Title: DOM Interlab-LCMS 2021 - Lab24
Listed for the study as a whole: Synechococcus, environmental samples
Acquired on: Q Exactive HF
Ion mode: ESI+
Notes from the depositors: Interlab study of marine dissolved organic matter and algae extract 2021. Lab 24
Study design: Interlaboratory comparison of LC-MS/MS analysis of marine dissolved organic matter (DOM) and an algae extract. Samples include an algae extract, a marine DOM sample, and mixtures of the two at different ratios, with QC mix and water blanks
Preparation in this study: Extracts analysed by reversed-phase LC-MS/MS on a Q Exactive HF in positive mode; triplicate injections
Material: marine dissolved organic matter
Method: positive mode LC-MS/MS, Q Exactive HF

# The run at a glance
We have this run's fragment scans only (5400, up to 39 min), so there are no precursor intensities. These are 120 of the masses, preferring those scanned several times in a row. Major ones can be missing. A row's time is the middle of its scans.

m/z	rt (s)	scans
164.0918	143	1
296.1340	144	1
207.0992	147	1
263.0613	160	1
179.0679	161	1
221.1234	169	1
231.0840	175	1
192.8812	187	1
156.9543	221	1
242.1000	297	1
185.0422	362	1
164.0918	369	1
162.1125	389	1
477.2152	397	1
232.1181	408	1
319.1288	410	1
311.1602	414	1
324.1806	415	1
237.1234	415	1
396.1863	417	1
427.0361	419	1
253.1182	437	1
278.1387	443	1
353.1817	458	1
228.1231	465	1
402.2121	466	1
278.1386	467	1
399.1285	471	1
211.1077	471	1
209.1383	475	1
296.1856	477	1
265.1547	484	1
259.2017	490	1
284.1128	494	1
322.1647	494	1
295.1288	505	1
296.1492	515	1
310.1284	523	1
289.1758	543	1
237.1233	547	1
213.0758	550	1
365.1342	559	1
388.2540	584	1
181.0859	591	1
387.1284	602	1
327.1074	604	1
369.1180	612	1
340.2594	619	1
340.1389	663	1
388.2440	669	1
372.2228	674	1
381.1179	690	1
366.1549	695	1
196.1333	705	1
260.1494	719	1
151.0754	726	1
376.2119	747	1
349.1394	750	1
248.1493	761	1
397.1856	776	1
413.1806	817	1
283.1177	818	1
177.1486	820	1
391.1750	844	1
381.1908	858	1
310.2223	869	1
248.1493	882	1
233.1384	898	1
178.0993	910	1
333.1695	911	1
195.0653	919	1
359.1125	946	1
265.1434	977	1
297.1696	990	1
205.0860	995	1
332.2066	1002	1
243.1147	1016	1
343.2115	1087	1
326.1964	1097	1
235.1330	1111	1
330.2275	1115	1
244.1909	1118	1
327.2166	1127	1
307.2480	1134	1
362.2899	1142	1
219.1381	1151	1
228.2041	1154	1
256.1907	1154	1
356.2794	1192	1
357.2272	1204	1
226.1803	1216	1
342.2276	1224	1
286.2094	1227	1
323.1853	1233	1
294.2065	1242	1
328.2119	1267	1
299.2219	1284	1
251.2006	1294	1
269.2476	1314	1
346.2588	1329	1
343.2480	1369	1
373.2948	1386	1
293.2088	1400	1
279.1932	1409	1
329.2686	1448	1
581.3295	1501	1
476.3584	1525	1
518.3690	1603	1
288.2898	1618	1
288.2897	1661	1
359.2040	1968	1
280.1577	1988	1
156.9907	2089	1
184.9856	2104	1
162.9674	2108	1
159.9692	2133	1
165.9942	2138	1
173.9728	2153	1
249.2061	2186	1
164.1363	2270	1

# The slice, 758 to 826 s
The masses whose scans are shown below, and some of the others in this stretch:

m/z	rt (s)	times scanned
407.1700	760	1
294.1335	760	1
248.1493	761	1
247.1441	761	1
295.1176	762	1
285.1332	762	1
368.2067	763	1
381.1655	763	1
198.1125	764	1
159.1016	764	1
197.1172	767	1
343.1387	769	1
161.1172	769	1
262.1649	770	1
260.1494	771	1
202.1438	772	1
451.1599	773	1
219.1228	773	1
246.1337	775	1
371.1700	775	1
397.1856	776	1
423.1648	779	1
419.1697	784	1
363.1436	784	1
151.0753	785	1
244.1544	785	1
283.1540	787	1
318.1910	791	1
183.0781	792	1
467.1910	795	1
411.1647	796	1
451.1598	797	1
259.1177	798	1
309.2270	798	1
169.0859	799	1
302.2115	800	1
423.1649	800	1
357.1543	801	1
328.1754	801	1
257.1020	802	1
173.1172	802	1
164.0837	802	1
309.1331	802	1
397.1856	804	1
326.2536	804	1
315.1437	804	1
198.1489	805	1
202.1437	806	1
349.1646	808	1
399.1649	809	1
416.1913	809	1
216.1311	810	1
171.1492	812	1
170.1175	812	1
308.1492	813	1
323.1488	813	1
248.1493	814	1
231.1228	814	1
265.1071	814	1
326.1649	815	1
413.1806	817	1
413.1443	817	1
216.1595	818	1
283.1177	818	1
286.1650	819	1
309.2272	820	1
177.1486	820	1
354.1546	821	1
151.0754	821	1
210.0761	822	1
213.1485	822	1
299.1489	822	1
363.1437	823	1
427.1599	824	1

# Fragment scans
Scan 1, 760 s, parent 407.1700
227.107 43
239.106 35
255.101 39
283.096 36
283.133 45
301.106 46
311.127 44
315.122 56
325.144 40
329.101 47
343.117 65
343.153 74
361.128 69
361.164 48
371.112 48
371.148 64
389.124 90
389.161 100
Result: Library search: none. No formula scored well. Losses from the precursor: H2O to 389.161, 2 H2O to 371.148, C2H6O to 361.128, CH2O2 + H2O to 343.153.

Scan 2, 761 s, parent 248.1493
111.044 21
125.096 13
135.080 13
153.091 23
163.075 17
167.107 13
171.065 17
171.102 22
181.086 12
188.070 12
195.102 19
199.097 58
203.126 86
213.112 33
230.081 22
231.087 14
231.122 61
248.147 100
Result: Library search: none. No formula scored well. Losses from the precursor: NH3 to 231.122, H2O + NH3 to 213.112. Fragments with one fitting formula: 171.102 C9H15O3+, 125.096 C8H13O+.

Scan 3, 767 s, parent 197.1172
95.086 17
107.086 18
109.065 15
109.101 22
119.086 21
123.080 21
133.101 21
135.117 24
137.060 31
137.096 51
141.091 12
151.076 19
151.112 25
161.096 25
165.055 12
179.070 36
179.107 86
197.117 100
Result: [M+H]+ of C11H16O3; a weak lead is Loliolide, CC1(C)CC(O)CC2(C)OC(=O)C=C12 or something close to it.
Peak formulas, by exact mass: m/z 95.086 C7H11+; m/z 107.086 C8H11+ (loss of C3H6O3); m/z 109.065 C7H9O+ (loss of C4H8O2); m/z 109.101 C8H13+ (loss of C3H4O3); m/z 119.086 C9H11+ (loss of C2H6O3); m/z 123.080 C8H11O+ (loss of C3H6O2); m/z 133.101 C10H13+ (loss of CH2O2 + H2O); m/z 135.117 C10H15+ (loss of CH2O3); m/z 137.060 C8H9O2+ (loss of C3H8O); m/z 137.096 C9H13O+ (loss of C2H4O2); m/z 141.091 C8H13O2+ (loss of C3H4O); m/z 151.076 C9H11O2+ (loss of C2H6O); m/z 151.112 C10H15O+ (loss of CH2O2); m/z 161.096 C11H13O+ (loss of 2 H2O); m/z 179.107 C11H15O2+ (loss of H2O); m/z 197.117 precursor
Chance of each structure for C11H16O3 [M+H]+: Loliolide, CC1(C)CC(O)CC2(C)OC(=O)C=C12: 47%; something else: 53%

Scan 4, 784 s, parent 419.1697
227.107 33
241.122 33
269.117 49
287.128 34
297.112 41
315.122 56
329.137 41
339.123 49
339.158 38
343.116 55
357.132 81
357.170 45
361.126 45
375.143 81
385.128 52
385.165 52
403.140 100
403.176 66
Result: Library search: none. No formula scored well. Losses from the precursor: C5H8O4 to 287.128.

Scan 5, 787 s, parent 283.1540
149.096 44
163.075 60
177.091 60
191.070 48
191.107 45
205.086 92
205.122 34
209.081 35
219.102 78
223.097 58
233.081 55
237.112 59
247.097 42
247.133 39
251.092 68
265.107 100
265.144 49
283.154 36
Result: Ion C15H23O5+, likely [M+H]+ of C15H22O5; structure open.
Peak formulas, by exact mass: m/z 149.096 C10H13O+; m/z 163.075 C10H11O2+; m/z 177.091 C11H13O2+; m/z 191.107 C12H15O2+ (loss of C3H8O3); m/z 205.086 C12H13O3+; m/z 205.122 C13H17O2+ (loss of C2H6O3); m/z 209.081 C11H13O4+ (loss of C4H10O); m/z 219.102 C13H15O3+; m/z 223.097 C12H15O4+ (loss of C3H8O); m/z 237.112 C13H17O4+ (loss of C2H6O); m/z 247.133 C15H19O3+ (loss of 2 H2O); m/z 265.144 C15H21O4+ (loss of H2O); m/z 283.154 precursor

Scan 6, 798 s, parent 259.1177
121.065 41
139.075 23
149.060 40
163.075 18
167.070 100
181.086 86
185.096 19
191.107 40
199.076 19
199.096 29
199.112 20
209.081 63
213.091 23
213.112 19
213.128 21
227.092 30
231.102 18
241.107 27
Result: Ion C12H19O6+, likely [M+H]+ of C12H18O6; structure open. A better scan would help confirm this.
Peak formulas, by exact mass: m/z 121.065 C8H9O+; m/z 139.075 C8H11O2+; m/z 149.060 C9H9O2+; m/z 163.075 C10H11O2+; m/z 167.070 C9H11O3+ (loss of C3H8O3); m/z 181.086 C10H13O3+ (loss of C2H6O3); m/z 199.096 C10H15O4+ (loss of C2H4O2); m/z 209.081 C11H13O4+; m/z 213.112 C11H17O4+ (loss of CH2O2); m/z 227.092 C11H15O5+ (loss of CH4O); m/z 241.107 C12H17O5+ (loss of H2O)

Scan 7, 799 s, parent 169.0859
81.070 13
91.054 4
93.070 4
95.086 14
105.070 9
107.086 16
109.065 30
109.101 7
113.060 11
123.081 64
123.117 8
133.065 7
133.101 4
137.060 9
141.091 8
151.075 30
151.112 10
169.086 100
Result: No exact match. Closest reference: Hydroxyphenyllactic acid, O=C(O)C(O)Cc1ccc(O)cc1 ([M+H]+ 183.0652), shifted by -13.9793 (+H2 -O). That gives C9H12O3 ([M+H]+). The formula is firmer than the structure.
Peak formulas, by exact mass: m/z 81.070 C6H9+ (loss of C3H4O3); m/z 91.054 C7H7+ (loss of C2H6O3); m/z 93.070 C7H9+ (loss of C2H4O3); m/z 95.086 C7H11+ (loss of C2H2O3); m/z 105.070 C8H9+ (loss of CH2O2 + H2O); m/z 109.065 C7H9O+ (loss of C2H4O2); m/z 113.060 C6H9O2+ (loss of C3H4O); m/z 123.081 C8H11O+ (loss of CH2O2); m/z 133.065 C9H9O+ (loss of 2 H2O); m/z 137.060 C8H9O2+ (loss of CH4O); m/z 151.075 C9H11O2+ (loss of H2O); m/z 169.086 precursor

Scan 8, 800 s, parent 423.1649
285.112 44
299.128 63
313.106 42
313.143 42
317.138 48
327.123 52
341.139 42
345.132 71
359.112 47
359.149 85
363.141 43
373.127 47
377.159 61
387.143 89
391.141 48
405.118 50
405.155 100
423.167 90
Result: Ion C21H27O9+, likely [M+H]+ of C21H26O9; structure open.
Peak formulas, by exact mass: m/z 285.112 C17H17O4+; m/z 299.128 C18H19O4+; m/z 313.143 C19H21O4+; m/z 317.138 C18H21O5+; m/z 327.123 C19H19O5+; m/z 341.139 C20H21O5+; m/z 359.112 C19H19O7+; m/z 359.149 C20H23O6+ (loss of CH2O2 + H2O); m/z 377.159 C20H25O7+ (loss of CH2O2); m/z 387.143 C21H23O7+ (loss of 2 H2O); m/z 405.155 C21H25O8+ (loss of H2O); m/z 423.167 precursor

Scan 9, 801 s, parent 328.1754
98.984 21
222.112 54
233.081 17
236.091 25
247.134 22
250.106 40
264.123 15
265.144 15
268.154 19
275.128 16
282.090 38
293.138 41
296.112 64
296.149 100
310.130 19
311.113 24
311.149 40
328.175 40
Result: Ion formula probably C16H26NO6+.
Peak formulas, by exact mass: m/z 222.112 C12H16NO3+; m/z 233.081 C13H13O4+; m/z 247.134 C15H19O3+; m/z 264.123 C14H18NO4+; m/z 265.144 C15H21O4+ (loss of CH5NO2); m/z 268.154 C14H22NO4+ (loss of C2H4O2); m/z 275.128 C16H19O4+ (loss of 2 H2O + NH3); m/z 293.138 C16H21O5+ (loss of H2O + NH3); m/z 296.149 C15H22NO5+ (loss of CH4O); m/z 311.149 C16H23O6+ (loss of NH3); m/z 328.175 precursor

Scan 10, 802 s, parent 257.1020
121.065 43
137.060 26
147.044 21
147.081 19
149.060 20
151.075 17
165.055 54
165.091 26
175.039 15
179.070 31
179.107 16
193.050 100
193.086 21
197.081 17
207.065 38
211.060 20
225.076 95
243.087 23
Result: Ion C12H17O6+, likely [M+H]+ of C12H16O6; structure open.
Peak formulas, by exact mass: m/z 121.065 C8H9O+; m/z 137.060 C8H9O2+; m/z 147.044 C9H7O2+; m/z 147.081 C10H11O+; m/z 149.060 C9H9O2+; m/z 151.075 C9H11O2+; m/z 165.055 C9H9O3+ (loss of C3H8O3); m/z 165.091 C10H13O2+ (loss of C2H4O4); m/z 175.039 C10H7O3+; m/z 179.070 C10H11O3+ (loss of C2H6O3); m/z 179.107 C11H15O2+ (loss of CH2O4); m/z 193.050 C10H9O4+; m/z 193.086 C11H13O3+ (loss of CH2O2 + H2O); m/z 197.081 C10H13O4+ (loss of C2H4O2); m/z 207.065 C11H11O4+; m/z 211.060 C10H11O5+ (loss of C2H6O); m/z 225.076 C11H13O5+ (loss of CH4O); m/z 243.087 C11H15O6+ (loss of CH2)

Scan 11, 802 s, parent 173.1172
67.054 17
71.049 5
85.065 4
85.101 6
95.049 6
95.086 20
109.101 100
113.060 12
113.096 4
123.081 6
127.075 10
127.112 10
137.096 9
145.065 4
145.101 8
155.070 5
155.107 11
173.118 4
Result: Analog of FA 9:2; mass difference +18.0106, +H2O. That gives C9H17O3+. The formula is firmer than the structure.
Peak formulas, by exact mass: m/z 67.054 C5H7+; m/z 71.049 C4H7O+; m/z 85.065 C5H9O+ (loss of C4H8O2); m/z 95.049 C6H7O+; m/z 95.086 C7H11+ (loss of C2H6O3); m/z 109.101 C8H13+ (loss of CH2O2 + H2O); m/z 113.060 C6H9O2+ (loss of C3H8O); m/z 113.096 C7H13O+ (loss of C2H4O2); m/z 127.075 C7H11O2+ (loss of C2H6O); m/z 127.112 C8H15O+ (loss of CH2O2); m/z 137.096 C9H13O+ (loss of 2 H2O); m/z 155.107 C9H15O2+ (loss of H2O); m/z 173.118 precursor

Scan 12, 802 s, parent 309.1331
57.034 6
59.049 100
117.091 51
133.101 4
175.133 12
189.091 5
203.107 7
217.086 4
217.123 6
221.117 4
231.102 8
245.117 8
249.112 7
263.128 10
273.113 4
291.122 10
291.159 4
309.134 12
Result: Ion formula C16H21O6+; adduct and structure open.
Peak formulas, by exact mass: m/z 57.034 C3H5O+; m/z 59.049 C3H7O+; m/z 117.091 C6H13O2+; m/z 133.101 C10H13+; m/z 189.091 C12H13O2+; m/z 203.107 C13H15O2+; m/z 217.086 C13H13O3+ (loss of C3H8O3); m/z 217.123 C14H17O2+ (loss of C2H4O4); m/z 221.117 C13H17O3+ (loss of C3H4O3); m/z 231.102 C14H15O3+ (loss of C2H6O3); m/z 245.117 C15H17O3+ (loss of CH2O2 + H2O); m/z 249.112 C14H17O4+ (loss of C2H4O2); m/z 263.128 C15H19O4+ (loss of CH2O2); m/z 291.122 C16H19O5+ (loss of H2O); m/z 309.134 precursor

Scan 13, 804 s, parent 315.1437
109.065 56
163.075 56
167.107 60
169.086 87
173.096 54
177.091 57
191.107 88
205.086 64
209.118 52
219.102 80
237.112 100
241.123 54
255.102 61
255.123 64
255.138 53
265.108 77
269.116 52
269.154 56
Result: Ion C15H23O7+, likely [M+H]+ of C15H22O7; structure open.
Peak formulas, by exact mass: m/z 109.065 C7H9O+; m/z 163.075 C10H11O2+; m/z 167.107 C10H15O2+; m/z 169.086 C9H13O3+; m/z 173.096 C12H13O+; m/z 177.091 C11H13O2+; m/z 191.107 C12H15O2+; m/z 205.086 C12H13O3+; m/z 209.118 C12H17O3+; m/z 219.102 C13H15O3+; m/z 237.112 C13H17O4+ (loss of C2H6O3); m/z 255.123 C13H19O5+ (loss of C2H4O2); m/z 265.108 C14H17O5+

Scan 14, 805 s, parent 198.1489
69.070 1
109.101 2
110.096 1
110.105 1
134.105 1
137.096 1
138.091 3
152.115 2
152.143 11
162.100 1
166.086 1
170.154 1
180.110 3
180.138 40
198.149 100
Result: Ion formula C11H20NO2+; adduct and structure open.
Peak formulas, by exact mass: m/z 109.101 C8H13+ (loss of C3H7NO2); m/z 138.091 C8H12NO+ (loss of C3H8O); m/z 152.143 C10H18N+ (loss of CH2O2); m/z 180.138 C11H18NO+ (loss of H2O); m/z 198.149 precursor

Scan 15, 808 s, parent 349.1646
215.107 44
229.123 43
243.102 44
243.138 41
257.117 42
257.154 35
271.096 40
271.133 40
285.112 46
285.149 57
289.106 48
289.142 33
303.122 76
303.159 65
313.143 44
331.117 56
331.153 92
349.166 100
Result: Ion formula C19H25O6+; adduct and structure open.
Peak formulas, by exact mass: m/z 215.107 C14H15O2+; m/z 229.123 C15H17O2+; m/z 243.102 C15H15O3+; m/z 243.138 C16H19O2+; m/z 257.117 C16H17O3+ (loss of C3H8O3); m/z 257.154 C17H21O2+ (loss of C2H4O4); m/z 271.096 C16H15O4+; m/z 271.133 C17H19O3+ (loss of C2H6O3); m/z 285.112 C17H17O4+; m/z 285.149 C18H21O3+ (loss of CH2O2 + H2O); m/z 303.122 C17H19O5+ (loss of C2H6O); m/z 303.159 C18H23O4+ (loss of CH2O2); m/z 313.143 C19H21O4+ (loss of 2 H2O); m/z 349.166 precursor

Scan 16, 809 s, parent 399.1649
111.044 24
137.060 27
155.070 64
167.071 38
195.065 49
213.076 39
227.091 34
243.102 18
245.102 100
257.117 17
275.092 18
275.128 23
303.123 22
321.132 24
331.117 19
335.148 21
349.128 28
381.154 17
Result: Ion C19H27O9+, likely [M+H]+ of C19H26O9; structure open.
Peak formulas, by exact mass: m/z 111.044 C6H7O2+; m/z 137.060 C8H9O2+; m/z 155.070 C8H11O3+; m/z 167.071 C9H11O3+; m/z 195.065 C10H11O4+; m/z 213.076 C10H13O5+; m/z 227.091 C11H15O5+; m/z 245.102 C11H17O6+; m/z 257.117 C16H17O3+; m/z 275.128 C16H19O4+; m/z 303.123 C17H19O5+; m/z 331.117 C18H19O6+; m/z 349.128 C18H21O7+; m/z 381.154 C19H25O8+ (loss of H2O)

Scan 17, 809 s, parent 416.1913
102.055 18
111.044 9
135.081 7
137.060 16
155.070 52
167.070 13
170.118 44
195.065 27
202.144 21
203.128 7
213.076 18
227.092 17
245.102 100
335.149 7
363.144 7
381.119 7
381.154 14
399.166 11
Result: Appears at about the same time as scan 16, and together they fit one molecule, C19H26O9, as [M+H]+ there and [M+NH4]+ here. So this ion is probably C19H30NO9+.
Peak formulas, by exact mass: m/z 111.044 C6H7O2+; m/z 135.081 C9H11O+; m/z 137.060 C8H9O2+; m/z 155.070 C8H11O3+; m/z 167.070 C9H11O3+; m/z 170.118 C9H16NO2+; m/z 195.065 C10H11O4+; m/z 202.144 C10H20NO3+; m/z 203.128 C10H19O4+; m/z 213.076 C10H13O5+; m/z 227.092 C11H15O5+; m/z 245.102 C11H17O6+; m/z 335.149 C18H23O6+; m/z 363.144 C19H23O7+ (loss of 2 H2O + NH3); m/z 381.154 C19H25O8+ (loss of H2O + NH3); m/z 399.166 C19H27O9+ (loss of NH3)

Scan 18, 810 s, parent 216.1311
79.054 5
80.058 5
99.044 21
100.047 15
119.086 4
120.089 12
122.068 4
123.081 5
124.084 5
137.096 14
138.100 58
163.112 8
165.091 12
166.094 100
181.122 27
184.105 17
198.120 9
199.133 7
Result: Ion formula C11H19O4+; adduct and structure open. What was isolated is the M+1 isotope of that ion.

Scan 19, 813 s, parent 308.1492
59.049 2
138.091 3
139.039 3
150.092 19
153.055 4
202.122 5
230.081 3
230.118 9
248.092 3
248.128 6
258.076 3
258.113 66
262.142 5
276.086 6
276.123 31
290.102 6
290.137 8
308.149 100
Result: Ion C16H22NO5+, likely [M+H]+ of C16H21NO5; structure open.
Peak formulas, by exact mass: m/z 138.091 C8H12NO+; m/z 139.039 C7H7O3+; m/z 150.092 C9H12NO+; m/z 153.055 C8H9O3+; m/z 202.122 C13H16NO+; m/z 230.081 C13H12NO3+; m/z 230.118 C14H16NO2+ (loss of C2H6O3); m/z 248.092 C13H14NO4+ (loss of C3H8O); m/z 248.128 C14H18NO3+ (loss of C2H4O2); m/z 258.113 C15H16NO3+; m/z 276.123 C15H18NO4+ (loss of CH4O); m/z 308.149 precursor

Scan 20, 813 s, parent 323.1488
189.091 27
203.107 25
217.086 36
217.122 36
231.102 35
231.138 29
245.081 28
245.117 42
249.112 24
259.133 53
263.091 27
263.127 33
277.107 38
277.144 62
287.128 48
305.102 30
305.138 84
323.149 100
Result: Ion C17H23O6+, likely [M+H]+ of C17H22O6; structure open.
Peak formulas, by exact mass: m/z 189.091 C12H13O2+; m/z 203.107 C13H15O2+; m/z 217.086 C13H13O3+; m/z 217.122 C14H17O2+; m/z 231.102 C14H15O3+ (loss of C3H8O3); m/z 231.138 C15H19O2+ (loss of C2H4O4); m/z 245.081 C14H13O4+; m/z 245.117 C15H17O3+ (loss of C2H6O3); m/z 249.112 C14H17O4+ (loss of C3H6O2); m/z 259.133 C16H19O3+ (loss of CH2O2 + H2O); m/z 263.091 C14H15O5+ (loss of C3H8O); m/z 263.127 C15H19O4+ (loss of C2H4O2); m/z 277.107 C15H17O5+ (loss of C2H6O); m/z 277.144 C16H21O4+ (loss of CH2O2); m/z 287.128 C17H19O4+ (loss of 2 H2O); m/z 305.138 C17H21O5+ (loss of H2O); m/z 323.149 precursor
Chance of each structure for C17H22O6 [M+H]+: CC(C)(C)C12CC3OC(=O)C4(CCCC34C13COC(=O)C3O)O2: 6%; CC1CCC23C4C(=O)OC2(OC2OC(=O)C4C2(C)C3(C)C)C1O: 4%; something else: 90%

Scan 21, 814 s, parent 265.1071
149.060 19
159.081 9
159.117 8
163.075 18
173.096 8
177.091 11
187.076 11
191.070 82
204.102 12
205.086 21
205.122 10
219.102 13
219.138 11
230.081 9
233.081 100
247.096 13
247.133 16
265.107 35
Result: Ion formula C14H17O5+; adduct and structure open.
Peak formulas, by exact mass: m/z 149.060 C9H9O2+; m/z 159.081 C11H11O+; m/z 159.117 C12H15+; m/z 163.075 C10H11O2+; m/z 173.096 C12H13O+ (loss of C2H4O4); m/z 177.091 C11H13O2+ (loss of C3H4O3); m/z 187.076 C12H11O2+ (loss of C2H6O3); m/z 191.070 C11H11O3+ (loss of C3H6O2); m/z 205.086 C12H13O3+ (loss of C2H4O2); m/z 219.102 C13H15O3+ (loss of CH2O2); m/z 233.081 C13H13O4+ (loss of CH4O); m/z 247.096 C14H15O4+ (loss of H2O); m/z 265.107 precursor

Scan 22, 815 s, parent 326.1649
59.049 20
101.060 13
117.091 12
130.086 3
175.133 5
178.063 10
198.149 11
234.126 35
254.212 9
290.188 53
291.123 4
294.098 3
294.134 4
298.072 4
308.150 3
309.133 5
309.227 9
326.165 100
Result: Likely calcium adduct ion: CaC15H28NO4+.

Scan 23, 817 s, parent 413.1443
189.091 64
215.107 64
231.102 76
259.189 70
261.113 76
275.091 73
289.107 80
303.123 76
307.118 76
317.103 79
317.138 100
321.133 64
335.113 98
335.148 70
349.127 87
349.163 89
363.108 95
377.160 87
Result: Ion C19H25O10+, likely [M+H]+ of C19H24O10; structure open.
Peak formulas, by exact mass: m/z 189.091 C12H13O2+; m/z 215.107 C14H15O2+; m/z 231.102 C14H15O3+; m/z 261.113 C15H17O4+; m/z 275.091 C15H15O5+; m/z 289.107 C16H17O5+; m/z 303.123 C17H19O5+; m/z 307.118 C16H19O6+; m/z 317.103 C17H17O6+; m/z 317.138 C18H21O5+ (loss of CH4O5); m/z 321.133 C17H21O6+ (loss of C2H4O4); m/z 335.113 C17H19O7+ (loss of C2H6O3); m/z 363.108 C18H19O8+

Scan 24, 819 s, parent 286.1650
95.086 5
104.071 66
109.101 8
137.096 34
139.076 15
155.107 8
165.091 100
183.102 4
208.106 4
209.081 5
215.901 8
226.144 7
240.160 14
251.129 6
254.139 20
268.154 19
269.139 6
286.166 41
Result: Ion formula C14H24NO5+; adduct and structure open.
Peak formulas, by exact mass: m/z 95.086 C7H11+; m/z 104.071 C4H10NO2+; m/z 109.101 C8H13+; m/z 137.096 C9H13O+; m/z 139.076 C8H11O2+; m/z 155.107 C9H15O2+; m/z 165.091 C10H13O2+; m/z 183.102 C10H15O3+; m/z 209.081 C11H13O4+; m/z 226.144 C12H20NO3+ (loss of C2H4O2); m/z 240.160 C13H22NO3+ (loss of CH2O2); m/z 251.129 C14H19O4+ (loss of H2O + NH3); m/z 254.139 C13H20NO4+ (loss of CH4O); m/z 268.154 C14H22NO4+ (loss of H2O); m/z 269.139 C14H21O5+ (loss of NH3); m/z 286.166 precursor

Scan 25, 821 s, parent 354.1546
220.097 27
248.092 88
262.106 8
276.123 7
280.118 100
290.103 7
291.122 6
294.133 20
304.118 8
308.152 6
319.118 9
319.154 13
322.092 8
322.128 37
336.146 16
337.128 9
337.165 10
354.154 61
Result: Ion C17H24NO7+, likely [M+H]+ of C17H23NO7; structure open.
Peak formulas, by exact mass: m/z 220.097 C12H14NO3+; m/z 248.092 C13H14NO4+; m/z 276.123 C15H18NO4+ (loss of C2H6O3); m/z 280.118 C14H18NO5+ (loss of C3H6O2); m/z 290.103 C15H16NO5+; m/z 291.122 C16H19O5+ (loss of CH5NO2); m/z 294.133 C15H20NO5+ (loss of C2H4O2); m/z 304.118 C16H18NO5+; m/z 319.118 C17H19O6+ (loss of H2O + NH3); m/z 322.128 C16H20NO6+ (loss of CH4O); m/z 337.128 C17H21O7+ (loss of NH3); m/z 354.154 precursor

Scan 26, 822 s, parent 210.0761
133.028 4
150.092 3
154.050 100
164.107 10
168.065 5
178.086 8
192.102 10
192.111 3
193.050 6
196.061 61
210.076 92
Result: Ion C10H12NO4+, likely [M+H]+ of C10H11NO4; structure open.
Peak formulas, by exact mass: m/z 133.028 C8H5O2+ (loss of C2H7NO2); m/z 154.050 C7H8NO3+ (loss of C3H4O); m/z 168.065 C8H10NO3+ (loss of C2H2O); m/z 193.050 C10H9O4+ (loss of NH3); m/z 196.061 C9H10NO4+ (loss of CH2); m/z 210.076 precursor

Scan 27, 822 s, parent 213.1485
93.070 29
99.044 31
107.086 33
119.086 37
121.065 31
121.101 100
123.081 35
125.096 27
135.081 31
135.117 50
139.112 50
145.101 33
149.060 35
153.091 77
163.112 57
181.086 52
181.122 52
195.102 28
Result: Ion C12H21O3+, likely [M+H]+ of C12H20O3; structure open.
Peak formulas, by exact mass: m/z 93.070 C7H9+; m/z 99.044 C5H7O2+; m/z 107.086 C8H11+; m/z 119.086 C9H11+; m/z 121.101 C9H13+ (loss of C3H8O3); m/z 123.081 C8H11O+ (loss of C4H10O2); m/z 125.096 C8H13O+ (loss of C4H8O2); m/z 135.081 C9H11O+; m/z 135.117 C10H15+ (loss of C2H6O3); m/z 139.112 C9H15O+ (loss of C3H6O2); m/z 145.101 C11H13+; m/z 153.091 C9H13O2+ (loss of C3H8O); m/z 163.112 C11H15O+; m/z 181.122 C11H17O2+ (loss of CH4O)

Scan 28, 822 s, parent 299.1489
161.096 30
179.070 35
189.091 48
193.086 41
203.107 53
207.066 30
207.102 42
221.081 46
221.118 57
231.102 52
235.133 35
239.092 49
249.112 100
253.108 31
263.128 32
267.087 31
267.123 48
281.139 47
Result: Ion C15H23O6+, likely [M+H]+ of C15H22O6; structure open.
Peak formulas, by exact mass: m/z 161.096 C11H13O+; m/z 179.070 C10H11O3+; m/z 189.091 C12H13O2+; m/z 193.086 C11H13O3+; m/z 203.107 C13H15O2+; m/z 207.102 C12H15O3+ (loss of C3H8O3); m/z 221.081 C12H13O4+; m/z 221.118 C13H17O3+ (loss of C2H6O3); m/z 231.102 C14H15O3+; m/z 235.133 C14H19O3+ (loss of CH2O2 + H2O); m/z 239.092 C12H15O5+ (loss of C3H8O); m/z 249.112 C14H17O4+; m/z 253.108 C13H17O5+ (loss of C2H6O); m/z 263.128 C15H19O4+ (loss of 2 H2O); m/z 267.123 C14H19O5+ (loss of CH4O); m/z 281.139 C15H21O5+ (loss of H2O)

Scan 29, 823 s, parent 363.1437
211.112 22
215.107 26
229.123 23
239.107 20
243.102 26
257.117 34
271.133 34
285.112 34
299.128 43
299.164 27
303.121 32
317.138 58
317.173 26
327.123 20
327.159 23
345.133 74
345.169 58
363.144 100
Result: Ion C19H23O7+, likely [M+H]+ of C19H22O7; structure open.
Peak formulas, by exact mass: m/z 211.112 C15H15O+; m/z 215.107 C14H15O2+; m/z 229.123 C15H17O2+; m/z 239.107 C16H15O2+; m/z 243.102 C15H15O3+; m/z 257.117 C16H17O3+; m/z 271.133 C17H19O3+ (loss of C2H4O4); m/z 285.112 C17H17O4+ (loss of C2H6O3); m/z 299.128 C18H19O4+ (loss of CH2O2 + H2O); m/z 317.138 C18H21O5+ (loss of CH2O2); m/z 327.123 C19H19O5+ (loss of 2 H2O); m/z 345.133 C19H21O6+ (loss of H2O); m/z 363.144 precursor

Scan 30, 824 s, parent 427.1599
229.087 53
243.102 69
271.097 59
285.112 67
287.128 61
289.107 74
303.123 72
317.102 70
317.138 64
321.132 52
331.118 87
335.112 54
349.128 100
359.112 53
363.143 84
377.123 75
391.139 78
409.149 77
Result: Ion C20H27O10+, likely [M+H]+ of C20H26O10; structure open.
Peak formulas, by exact mass: m/z 229.087 C14H13O3+; m/z 243.102 C15H15O3+; m/z 285.112 C17H17O4+; m/z 287.128 C17H19O4+; m/z 289.107 C16H17O5+; m/z 303.123 C17H19O5+; m/z 317.102 C17H17O6+; m/z 331.118 C18H19O6+; m/z 335.112 C17H19O7+ (loss of C3H8O3); m/z 349.128 C18H21O7+ (loss of C2H6O3); m/z 359.112 C19H19O7+; m/z 363.143 C19H23O7+ (loss of CH2O2 + H2O); m/z 377.123 C19H21O8+; m/z 391.139 C20H23O8+ (loss of 2 H2O); m/z 409.149 C20H25O9+ (loss of H2O)

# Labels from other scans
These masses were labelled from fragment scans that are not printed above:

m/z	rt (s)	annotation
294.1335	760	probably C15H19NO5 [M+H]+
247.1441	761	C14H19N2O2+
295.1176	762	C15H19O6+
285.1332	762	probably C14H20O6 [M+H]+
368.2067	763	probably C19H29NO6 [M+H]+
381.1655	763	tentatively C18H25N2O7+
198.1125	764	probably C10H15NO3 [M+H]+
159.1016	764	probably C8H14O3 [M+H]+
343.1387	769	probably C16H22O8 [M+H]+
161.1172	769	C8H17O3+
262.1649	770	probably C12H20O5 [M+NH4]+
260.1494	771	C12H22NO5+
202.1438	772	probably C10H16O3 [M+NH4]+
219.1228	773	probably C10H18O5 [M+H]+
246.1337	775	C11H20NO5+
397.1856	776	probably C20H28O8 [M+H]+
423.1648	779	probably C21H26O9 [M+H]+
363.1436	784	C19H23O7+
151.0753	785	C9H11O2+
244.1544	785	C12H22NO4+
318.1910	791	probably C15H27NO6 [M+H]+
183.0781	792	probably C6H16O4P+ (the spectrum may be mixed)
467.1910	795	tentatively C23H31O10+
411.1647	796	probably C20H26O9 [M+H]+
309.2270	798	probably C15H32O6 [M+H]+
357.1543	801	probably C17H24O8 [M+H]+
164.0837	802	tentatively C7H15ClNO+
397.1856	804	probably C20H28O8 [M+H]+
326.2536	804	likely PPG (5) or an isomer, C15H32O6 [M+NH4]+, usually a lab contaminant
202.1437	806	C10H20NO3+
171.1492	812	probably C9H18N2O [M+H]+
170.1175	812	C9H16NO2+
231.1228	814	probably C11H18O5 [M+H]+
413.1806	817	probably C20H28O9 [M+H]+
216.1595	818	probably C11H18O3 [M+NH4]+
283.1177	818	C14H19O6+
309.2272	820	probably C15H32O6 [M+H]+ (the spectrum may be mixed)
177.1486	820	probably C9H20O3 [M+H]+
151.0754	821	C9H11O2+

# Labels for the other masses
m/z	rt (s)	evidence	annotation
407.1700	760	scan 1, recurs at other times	unlabelled (perhaps background, or a peak's tail)
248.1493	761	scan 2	unlabelled
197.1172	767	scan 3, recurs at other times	tentatively Loliolide or an isomer, C11H16O3 [M+H]+ (perhaps background, or a peak's tail)
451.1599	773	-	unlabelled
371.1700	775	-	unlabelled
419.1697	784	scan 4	unlabelled
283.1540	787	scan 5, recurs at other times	probably C15H22O5 [M+H]+ (perhaps background, or a peak's tail)
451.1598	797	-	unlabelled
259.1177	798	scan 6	probably C12H18O6 [M+H]+
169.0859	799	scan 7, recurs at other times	probably C9H12O3 [M+H]+ (perhaps background, or a peak's tail)
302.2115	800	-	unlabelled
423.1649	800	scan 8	probably C21H26O9 [M+H]+
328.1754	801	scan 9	tentatively C16H26NO6+
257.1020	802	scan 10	probably C12H16O6 [M+H]+
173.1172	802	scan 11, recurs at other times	C9H17O3+ (perhaps background, or a peak's tail)
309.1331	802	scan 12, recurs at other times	C16H21O6+ (perhaps background, or a peak's tail)
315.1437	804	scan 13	probably C15H22O7 [M+H]+
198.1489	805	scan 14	C11H20NO2+
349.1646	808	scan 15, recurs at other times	C19H25O6+ (perhaps background, or a peak's tail)
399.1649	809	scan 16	probably C19H26O9 [M+H]+
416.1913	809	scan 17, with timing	probably [M+NH4]+ of the molecule that gives 399.1649 (C19H26O9)
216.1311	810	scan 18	perhaps an isotope peak of C11H19O4+
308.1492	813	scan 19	probably C16H21NO5 [M+H]+
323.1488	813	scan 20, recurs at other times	probably C17H22O6 [M+H]+ (perhaps background, or a peak's tail)
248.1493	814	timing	probably [M+NH4]+ of the molecule that gives 231.1228 (C11H18O5)
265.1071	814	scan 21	C14H17O5+
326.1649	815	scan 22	probably a calcium adduct ion
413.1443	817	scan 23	probably C19H24O10 [M+H]+
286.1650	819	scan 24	C14H24NO5+
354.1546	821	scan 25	probably C17H23NO7 [M+H]+
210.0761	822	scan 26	probably C10H11NO4 [M+H]+
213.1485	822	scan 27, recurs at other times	probably C12H20O3 [M+H]+ (perhaps background, or a peak's tail)
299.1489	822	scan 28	probably C15H22O6 [M+H]+
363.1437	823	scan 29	probably C19H22O7 [M+H]+
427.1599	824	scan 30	probably C20H26O10 [M+H]+

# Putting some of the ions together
- At 809 s, 2 masses probably come from one molecule, C19H26O9: 399.1649 [M+H]+ and 416.1913 [M+NH4]+.
- At 814 s, 2 masses probably come from one molecule, C11H18O5: 231.1228 [M+H]+ and 248.1493 [M+NH4]+.